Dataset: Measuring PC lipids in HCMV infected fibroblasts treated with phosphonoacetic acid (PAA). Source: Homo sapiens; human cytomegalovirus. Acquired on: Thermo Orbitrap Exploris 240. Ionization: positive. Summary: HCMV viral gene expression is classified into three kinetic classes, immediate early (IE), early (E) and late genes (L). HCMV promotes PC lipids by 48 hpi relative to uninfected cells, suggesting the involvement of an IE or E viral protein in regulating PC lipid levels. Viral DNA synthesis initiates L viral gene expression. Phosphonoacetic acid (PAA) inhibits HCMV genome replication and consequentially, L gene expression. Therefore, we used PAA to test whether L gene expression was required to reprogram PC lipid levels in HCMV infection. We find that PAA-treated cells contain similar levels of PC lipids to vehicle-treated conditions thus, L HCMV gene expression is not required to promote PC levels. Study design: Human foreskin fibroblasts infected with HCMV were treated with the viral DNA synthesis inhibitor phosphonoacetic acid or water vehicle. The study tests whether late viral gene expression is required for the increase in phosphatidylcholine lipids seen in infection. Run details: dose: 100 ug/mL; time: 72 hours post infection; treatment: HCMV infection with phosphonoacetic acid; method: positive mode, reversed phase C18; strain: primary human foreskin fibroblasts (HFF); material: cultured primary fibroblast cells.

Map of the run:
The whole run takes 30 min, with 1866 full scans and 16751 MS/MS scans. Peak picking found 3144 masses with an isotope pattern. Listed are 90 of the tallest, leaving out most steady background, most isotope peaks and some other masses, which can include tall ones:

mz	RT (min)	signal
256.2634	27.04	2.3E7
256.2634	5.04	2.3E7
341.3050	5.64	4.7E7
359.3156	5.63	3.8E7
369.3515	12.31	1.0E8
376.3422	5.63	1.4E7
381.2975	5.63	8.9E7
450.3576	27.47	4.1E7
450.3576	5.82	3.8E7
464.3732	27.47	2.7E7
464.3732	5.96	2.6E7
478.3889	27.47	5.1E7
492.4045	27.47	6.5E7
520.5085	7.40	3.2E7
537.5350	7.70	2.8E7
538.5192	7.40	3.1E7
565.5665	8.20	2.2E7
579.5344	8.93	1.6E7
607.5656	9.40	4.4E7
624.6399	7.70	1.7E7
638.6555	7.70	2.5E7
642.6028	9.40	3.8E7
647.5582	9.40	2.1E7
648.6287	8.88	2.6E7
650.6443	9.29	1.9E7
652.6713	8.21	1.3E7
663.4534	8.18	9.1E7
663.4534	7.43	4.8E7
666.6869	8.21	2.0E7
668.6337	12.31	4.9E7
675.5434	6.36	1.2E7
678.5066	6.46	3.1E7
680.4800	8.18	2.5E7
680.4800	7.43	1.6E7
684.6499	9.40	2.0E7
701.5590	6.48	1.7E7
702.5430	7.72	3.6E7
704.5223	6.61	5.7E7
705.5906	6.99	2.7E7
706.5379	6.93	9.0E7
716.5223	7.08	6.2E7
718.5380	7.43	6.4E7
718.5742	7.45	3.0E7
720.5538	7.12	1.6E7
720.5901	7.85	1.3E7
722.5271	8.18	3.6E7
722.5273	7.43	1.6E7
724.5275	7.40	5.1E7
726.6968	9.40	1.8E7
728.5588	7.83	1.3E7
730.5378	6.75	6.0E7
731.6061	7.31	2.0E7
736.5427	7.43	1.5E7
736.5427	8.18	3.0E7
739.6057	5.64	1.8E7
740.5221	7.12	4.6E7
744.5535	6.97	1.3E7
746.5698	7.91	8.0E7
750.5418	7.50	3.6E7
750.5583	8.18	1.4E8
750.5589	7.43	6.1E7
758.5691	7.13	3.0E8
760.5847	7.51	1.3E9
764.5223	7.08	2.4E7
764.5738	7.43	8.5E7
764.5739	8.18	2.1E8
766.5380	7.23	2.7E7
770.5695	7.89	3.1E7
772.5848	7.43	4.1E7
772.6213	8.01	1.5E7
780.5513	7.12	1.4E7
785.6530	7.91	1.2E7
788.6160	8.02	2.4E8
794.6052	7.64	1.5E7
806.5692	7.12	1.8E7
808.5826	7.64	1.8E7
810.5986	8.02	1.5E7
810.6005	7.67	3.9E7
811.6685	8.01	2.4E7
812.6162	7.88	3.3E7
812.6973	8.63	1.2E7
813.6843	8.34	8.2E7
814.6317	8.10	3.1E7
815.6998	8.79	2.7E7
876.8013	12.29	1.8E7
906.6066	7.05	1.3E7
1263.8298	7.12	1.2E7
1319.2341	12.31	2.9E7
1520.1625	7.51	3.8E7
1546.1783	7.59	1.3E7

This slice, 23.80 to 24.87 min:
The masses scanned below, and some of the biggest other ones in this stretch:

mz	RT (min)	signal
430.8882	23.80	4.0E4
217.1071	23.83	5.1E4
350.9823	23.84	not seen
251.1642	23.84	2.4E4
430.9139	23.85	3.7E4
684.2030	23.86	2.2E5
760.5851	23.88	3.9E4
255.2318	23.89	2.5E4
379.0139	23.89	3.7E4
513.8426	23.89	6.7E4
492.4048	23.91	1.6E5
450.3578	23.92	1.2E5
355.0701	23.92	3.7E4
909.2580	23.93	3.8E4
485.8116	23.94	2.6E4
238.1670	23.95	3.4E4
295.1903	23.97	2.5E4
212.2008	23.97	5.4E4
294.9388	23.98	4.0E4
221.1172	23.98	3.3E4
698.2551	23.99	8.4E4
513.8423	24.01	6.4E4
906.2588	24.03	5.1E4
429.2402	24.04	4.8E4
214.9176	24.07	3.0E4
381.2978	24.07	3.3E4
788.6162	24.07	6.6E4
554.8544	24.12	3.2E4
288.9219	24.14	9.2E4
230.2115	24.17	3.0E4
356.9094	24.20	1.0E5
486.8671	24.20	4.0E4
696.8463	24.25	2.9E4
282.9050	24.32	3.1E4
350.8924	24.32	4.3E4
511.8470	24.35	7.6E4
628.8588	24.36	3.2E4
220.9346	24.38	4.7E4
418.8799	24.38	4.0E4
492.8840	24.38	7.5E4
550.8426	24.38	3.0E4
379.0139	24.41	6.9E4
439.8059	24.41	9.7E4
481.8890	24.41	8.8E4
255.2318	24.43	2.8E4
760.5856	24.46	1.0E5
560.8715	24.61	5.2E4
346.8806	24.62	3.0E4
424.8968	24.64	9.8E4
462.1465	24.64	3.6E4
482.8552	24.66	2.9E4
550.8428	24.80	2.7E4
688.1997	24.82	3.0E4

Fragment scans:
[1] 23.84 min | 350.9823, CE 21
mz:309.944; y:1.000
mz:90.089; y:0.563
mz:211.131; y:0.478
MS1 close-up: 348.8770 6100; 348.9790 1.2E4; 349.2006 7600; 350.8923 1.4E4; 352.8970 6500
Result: Likely inorganic or metal-containing ion. This scan alone may not settle the call.

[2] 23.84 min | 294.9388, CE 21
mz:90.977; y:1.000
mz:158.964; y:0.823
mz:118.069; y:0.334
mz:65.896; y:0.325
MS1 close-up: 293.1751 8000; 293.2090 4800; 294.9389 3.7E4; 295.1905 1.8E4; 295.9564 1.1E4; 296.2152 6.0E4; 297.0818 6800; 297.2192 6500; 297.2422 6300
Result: Likely salt cluster ion.

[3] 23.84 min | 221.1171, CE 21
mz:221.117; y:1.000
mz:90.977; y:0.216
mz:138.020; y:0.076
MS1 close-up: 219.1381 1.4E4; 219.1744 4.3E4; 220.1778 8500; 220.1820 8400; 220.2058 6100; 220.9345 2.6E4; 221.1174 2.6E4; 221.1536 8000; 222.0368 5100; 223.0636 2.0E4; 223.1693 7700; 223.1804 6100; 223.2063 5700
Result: Tentative composition C13H17O3+. May be an in-source fragment. The spectrum may be mixed.

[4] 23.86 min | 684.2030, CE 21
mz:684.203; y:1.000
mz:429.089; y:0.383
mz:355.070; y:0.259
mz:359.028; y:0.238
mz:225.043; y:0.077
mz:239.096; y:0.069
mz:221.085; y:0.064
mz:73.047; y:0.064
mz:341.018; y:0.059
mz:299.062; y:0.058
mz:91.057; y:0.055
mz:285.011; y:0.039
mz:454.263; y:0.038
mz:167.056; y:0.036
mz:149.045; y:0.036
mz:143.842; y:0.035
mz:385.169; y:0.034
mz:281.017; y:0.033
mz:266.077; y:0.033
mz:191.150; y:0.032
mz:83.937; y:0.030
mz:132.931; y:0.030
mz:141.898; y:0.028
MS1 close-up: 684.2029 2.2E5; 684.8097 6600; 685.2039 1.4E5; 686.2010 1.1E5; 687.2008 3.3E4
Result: Likely siloxane background ion.

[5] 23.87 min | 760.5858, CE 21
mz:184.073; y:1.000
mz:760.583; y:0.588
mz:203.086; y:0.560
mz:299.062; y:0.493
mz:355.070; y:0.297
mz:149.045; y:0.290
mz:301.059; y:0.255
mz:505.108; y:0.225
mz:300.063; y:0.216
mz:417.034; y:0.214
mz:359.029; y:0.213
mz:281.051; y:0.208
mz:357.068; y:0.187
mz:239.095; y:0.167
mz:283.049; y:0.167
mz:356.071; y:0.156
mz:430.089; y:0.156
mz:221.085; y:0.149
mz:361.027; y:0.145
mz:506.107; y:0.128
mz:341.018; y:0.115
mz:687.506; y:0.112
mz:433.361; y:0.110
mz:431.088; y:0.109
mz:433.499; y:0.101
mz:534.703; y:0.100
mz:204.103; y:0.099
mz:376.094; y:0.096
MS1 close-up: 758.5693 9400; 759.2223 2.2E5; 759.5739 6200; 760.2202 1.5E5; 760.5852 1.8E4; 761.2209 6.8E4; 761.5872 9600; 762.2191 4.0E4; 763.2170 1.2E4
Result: Unassigned. The spectrum may be mixed.

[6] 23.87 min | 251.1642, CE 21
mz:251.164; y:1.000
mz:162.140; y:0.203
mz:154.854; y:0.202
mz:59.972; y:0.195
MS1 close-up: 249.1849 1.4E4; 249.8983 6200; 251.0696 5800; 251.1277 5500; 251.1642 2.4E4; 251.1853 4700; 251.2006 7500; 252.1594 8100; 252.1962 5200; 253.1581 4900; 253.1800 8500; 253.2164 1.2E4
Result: Tentative composition C15H23O3+.

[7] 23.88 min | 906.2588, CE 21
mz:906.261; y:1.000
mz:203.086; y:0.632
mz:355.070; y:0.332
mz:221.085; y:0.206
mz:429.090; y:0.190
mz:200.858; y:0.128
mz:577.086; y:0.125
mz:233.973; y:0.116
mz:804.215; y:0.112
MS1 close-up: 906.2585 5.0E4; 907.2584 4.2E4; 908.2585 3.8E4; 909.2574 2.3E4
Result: Likely siloxane background ion.

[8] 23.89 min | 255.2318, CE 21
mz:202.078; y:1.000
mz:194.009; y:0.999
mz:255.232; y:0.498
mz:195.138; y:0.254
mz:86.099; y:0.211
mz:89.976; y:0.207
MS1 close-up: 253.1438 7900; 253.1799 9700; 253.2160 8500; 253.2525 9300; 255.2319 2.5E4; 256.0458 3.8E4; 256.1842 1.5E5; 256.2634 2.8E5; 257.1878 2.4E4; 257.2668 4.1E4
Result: Tentative composition C16H31O2+. Some main peaks are unassigned, so the spectrum may be mixed.

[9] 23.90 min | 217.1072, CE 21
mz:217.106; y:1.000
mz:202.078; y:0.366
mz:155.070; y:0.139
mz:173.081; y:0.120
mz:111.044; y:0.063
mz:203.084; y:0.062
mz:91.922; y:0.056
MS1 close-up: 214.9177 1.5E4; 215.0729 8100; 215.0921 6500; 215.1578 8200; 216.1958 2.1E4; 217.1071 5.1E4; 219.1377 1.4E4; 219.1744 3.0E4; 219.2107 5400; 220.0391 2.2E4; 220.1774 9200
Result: Tentative composition C10H17O5+. This scan alone may not settle the call.

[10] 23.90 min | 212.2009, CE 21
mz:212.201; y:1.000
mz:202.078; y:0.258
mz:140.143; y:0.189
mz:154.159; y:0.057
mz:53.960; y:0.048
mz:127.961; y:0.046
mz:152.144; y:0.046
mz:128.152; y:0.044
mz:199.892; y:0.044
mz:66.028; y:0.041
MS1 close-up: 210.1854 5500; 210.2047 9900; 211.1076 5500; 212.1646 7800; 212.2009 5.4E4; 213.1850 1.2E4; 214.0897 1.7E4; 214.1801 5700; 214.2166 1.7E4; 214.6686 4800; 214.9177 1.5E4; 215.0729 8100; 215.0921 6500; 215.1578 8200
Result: Tentative composition C13H26NO+. This scan alone may not settle the call.

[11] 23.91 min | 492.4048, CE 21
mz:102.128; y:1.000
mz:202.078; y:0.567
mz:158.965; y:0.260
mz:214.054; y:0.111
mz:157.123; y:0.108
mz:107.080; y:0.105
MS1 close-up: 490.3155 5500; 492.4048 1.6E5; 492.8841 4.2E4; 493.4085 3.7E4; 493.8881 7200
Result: Tentatively CCCCCCNC(=O)CCC(C)C1CCC2C3C(O)CC4CC(O)CCC4(C)C3CC(O)C12C or a related isomer (C30H53NO4, [M+H]+). This scan alone may not settle the call.
Peak formulas, by exact mass:
102.128 C6H16N+
157.123 C9H17O2+
Candidates for C30H53NO4 [M+H]+, with the chance of each:
CCCCCCNC(=O)CCC(C)C1CCC2C3C(O)CC4CC(O)CCC4(C)C3CC(O)C12C 36%
CCCCCCNC(=O)CCC(C)C1CCC2C3C(O)C(O)C4CC(O)CCC4(C)C3CCC12C (in silico) 5%
none of these 59%

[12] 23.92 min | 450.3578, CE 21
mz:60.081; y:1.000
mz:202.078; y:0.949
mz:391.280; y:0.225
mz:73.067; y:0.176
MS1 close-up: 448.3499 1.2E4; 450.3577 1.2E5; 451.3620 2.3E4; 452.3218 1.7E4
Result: Tentatively the lipid CAR 20:3 (C27H48NO4, [M]+).

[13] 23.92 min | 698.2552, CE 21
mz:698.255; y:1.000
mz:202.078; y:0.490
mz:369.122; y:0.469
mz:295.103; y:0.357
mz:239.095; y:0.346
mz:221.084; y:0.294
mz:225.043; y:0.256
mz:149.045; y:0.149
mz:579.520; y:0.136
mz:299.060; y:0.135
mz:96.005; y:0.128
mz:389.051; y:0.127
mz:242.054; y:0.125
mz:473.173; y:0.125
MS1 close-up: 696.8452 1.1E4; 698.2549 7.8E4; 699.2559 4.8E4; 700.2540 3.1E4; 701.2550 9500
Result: Likely siloxane background ion. This scan alone may not settle the call.

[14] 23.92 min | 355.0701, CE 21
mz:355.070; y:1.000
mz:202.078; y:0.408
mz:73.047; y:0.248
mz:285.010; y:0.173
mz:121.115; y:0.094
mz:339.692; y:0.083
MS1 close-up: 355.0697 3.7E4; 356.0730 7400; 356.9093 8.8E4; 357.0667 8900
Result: Likely siloxane background ion. This scan alone may not settle the call.

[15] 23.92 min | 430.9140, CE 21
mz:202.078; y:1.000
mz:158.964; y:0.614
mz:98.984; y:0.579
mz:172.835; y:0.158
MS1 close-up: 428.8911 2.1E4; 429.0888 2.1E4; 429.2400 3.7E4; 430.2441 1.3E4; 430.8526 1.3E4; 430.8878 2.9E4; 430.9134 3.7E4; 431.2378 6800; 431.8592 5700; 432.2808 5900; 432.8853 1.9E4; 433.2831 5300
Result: Likely salt cluster ion. This scan alone may not settle the call. The spectrum may be mixed.

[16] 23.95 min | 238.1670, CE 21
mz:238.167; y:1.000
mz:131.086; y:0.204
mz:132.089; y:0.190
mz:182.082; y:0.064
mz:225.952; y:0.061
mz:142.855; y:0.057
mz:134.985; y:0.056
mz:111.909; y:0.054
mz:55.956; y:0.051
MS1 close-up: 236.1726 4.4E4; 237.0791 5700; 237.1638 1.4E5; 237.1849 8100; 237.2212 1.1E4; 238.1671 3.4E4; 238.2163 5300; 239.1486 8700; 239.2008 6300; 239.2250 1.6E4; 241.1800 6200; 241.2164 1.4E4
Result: Composition C18H21+; not identified further. The selected precursor is its M+1 isotope peak.

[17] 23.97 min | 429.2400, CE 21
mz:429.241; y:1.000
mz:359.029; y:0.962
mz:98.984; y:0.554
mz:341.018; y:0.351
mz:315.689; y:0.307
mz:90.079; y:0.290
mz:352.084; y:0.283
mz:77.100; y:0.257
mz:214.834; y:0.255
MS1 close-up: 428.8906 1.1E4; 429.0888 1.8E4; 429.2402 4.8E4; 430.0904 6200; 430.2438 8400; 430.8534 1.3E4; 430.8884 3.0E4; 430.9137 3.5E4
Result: Likely siloxane background ion. This scan alone may not settle the call.

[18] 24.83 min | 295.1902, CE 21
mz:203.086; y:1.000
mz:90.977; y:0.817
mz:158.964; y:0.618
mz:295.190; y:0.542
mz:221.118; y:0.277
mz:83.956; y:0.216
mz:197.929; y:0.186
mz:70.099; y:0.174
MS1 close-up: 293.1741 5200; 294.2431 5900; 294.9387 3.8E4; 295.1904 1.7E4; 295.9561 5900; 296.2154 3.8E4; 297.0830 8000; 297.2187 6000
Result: Tentative composition C17H27O4+. This ion alone may not settle the call. Some main peaks are unassigned, so the spectrum may be mixed. The spectrum may be mixed.

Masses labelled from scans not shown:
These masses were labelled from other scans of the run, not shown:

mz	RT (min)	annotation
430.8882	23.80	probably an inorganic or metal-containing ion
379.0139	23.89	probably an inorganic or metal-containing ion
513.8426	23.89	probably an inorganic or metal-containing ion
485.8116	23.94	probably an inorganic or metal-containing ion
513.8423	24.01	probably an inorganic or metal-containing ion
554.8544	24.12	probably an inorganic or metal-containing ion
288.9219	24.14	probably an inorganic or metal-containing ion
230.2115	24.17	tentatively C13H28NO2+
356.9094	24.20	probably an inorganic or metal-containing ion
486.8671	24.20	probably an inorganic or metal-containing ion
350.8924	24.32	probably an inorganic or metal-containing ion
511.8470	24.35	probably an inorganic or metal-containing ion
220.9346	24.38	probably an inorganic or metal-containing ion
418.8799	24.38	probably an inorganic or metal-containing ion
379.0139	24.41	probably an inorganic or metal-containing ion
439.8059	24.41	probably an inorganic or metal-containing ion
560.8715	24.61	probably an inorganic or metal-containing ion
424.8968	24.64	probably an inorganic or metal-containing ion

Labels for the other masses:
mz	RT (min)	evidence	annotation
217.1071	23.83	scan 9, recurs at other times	tentatively C10H17O5+ (perhaps background, or a peak's tail)
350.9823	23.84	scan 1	probably an inorganic or metal-containing ion (not in the survey scan, so doubtful)
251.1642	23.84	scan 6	tentatively C15H23O3+
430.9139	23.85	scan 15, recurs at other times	probably a salt cluster ion (perhaps background, or a peak's tail)
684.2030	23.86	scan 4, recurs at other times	probably a siloxane background ion (perhaps background, or a peak's tail)
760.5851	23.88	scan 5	unknown
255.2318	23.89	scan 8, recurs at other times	tentatively C16H31O2+ (the spectrum may be mixed) (perhaps background, or a peak's tail)
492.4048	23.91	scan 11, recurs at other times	tentatively CCCCCCNC(=O)CCC(C)C1CCC2C3C(O)CC4CC(O)CCC4(C)C3CC(O)C12C or an isomer, C30H53NO4 [M+H]+ (perhaps background, or a peak's tail)
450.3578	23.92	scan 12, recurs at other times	tentatively CAR 20:3, C27H48NO4 [M]+ (perhaps background, or a peak's tail)
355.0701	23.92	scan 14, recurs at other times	probably a siloxane background ion (perhaps background, or a peak's tail)
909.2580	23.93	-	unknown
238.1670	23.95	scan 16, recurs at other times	perhaps an isotope peak of C18H21+ (perhaps background, or a peak's tail)
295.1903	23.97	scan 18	tentatively C17H27O4+ (the spectrum may be mixed)
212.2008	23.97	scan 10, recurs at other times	tentatively C13H26NO+ (perhaps background, or a peak's tail)
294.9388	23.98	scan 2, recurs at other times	probably a salt cluster ion (perhaps background, or a peak's tail)
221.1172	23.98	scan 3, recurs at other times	tentatively C13H17O3+ (the spectrum may be mixed) (perhaps background, or a peak's tail)
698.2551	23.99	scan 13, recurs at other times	probably a siloxane background ion (perhaps background, or a peak's tail)
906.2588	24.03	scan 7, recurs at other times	probably a siloxane background ion (perhaps background, or a peak's tail)
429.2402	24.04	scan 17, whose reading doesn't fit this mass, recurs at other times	unknown (perhaps background, or a peak's tail)
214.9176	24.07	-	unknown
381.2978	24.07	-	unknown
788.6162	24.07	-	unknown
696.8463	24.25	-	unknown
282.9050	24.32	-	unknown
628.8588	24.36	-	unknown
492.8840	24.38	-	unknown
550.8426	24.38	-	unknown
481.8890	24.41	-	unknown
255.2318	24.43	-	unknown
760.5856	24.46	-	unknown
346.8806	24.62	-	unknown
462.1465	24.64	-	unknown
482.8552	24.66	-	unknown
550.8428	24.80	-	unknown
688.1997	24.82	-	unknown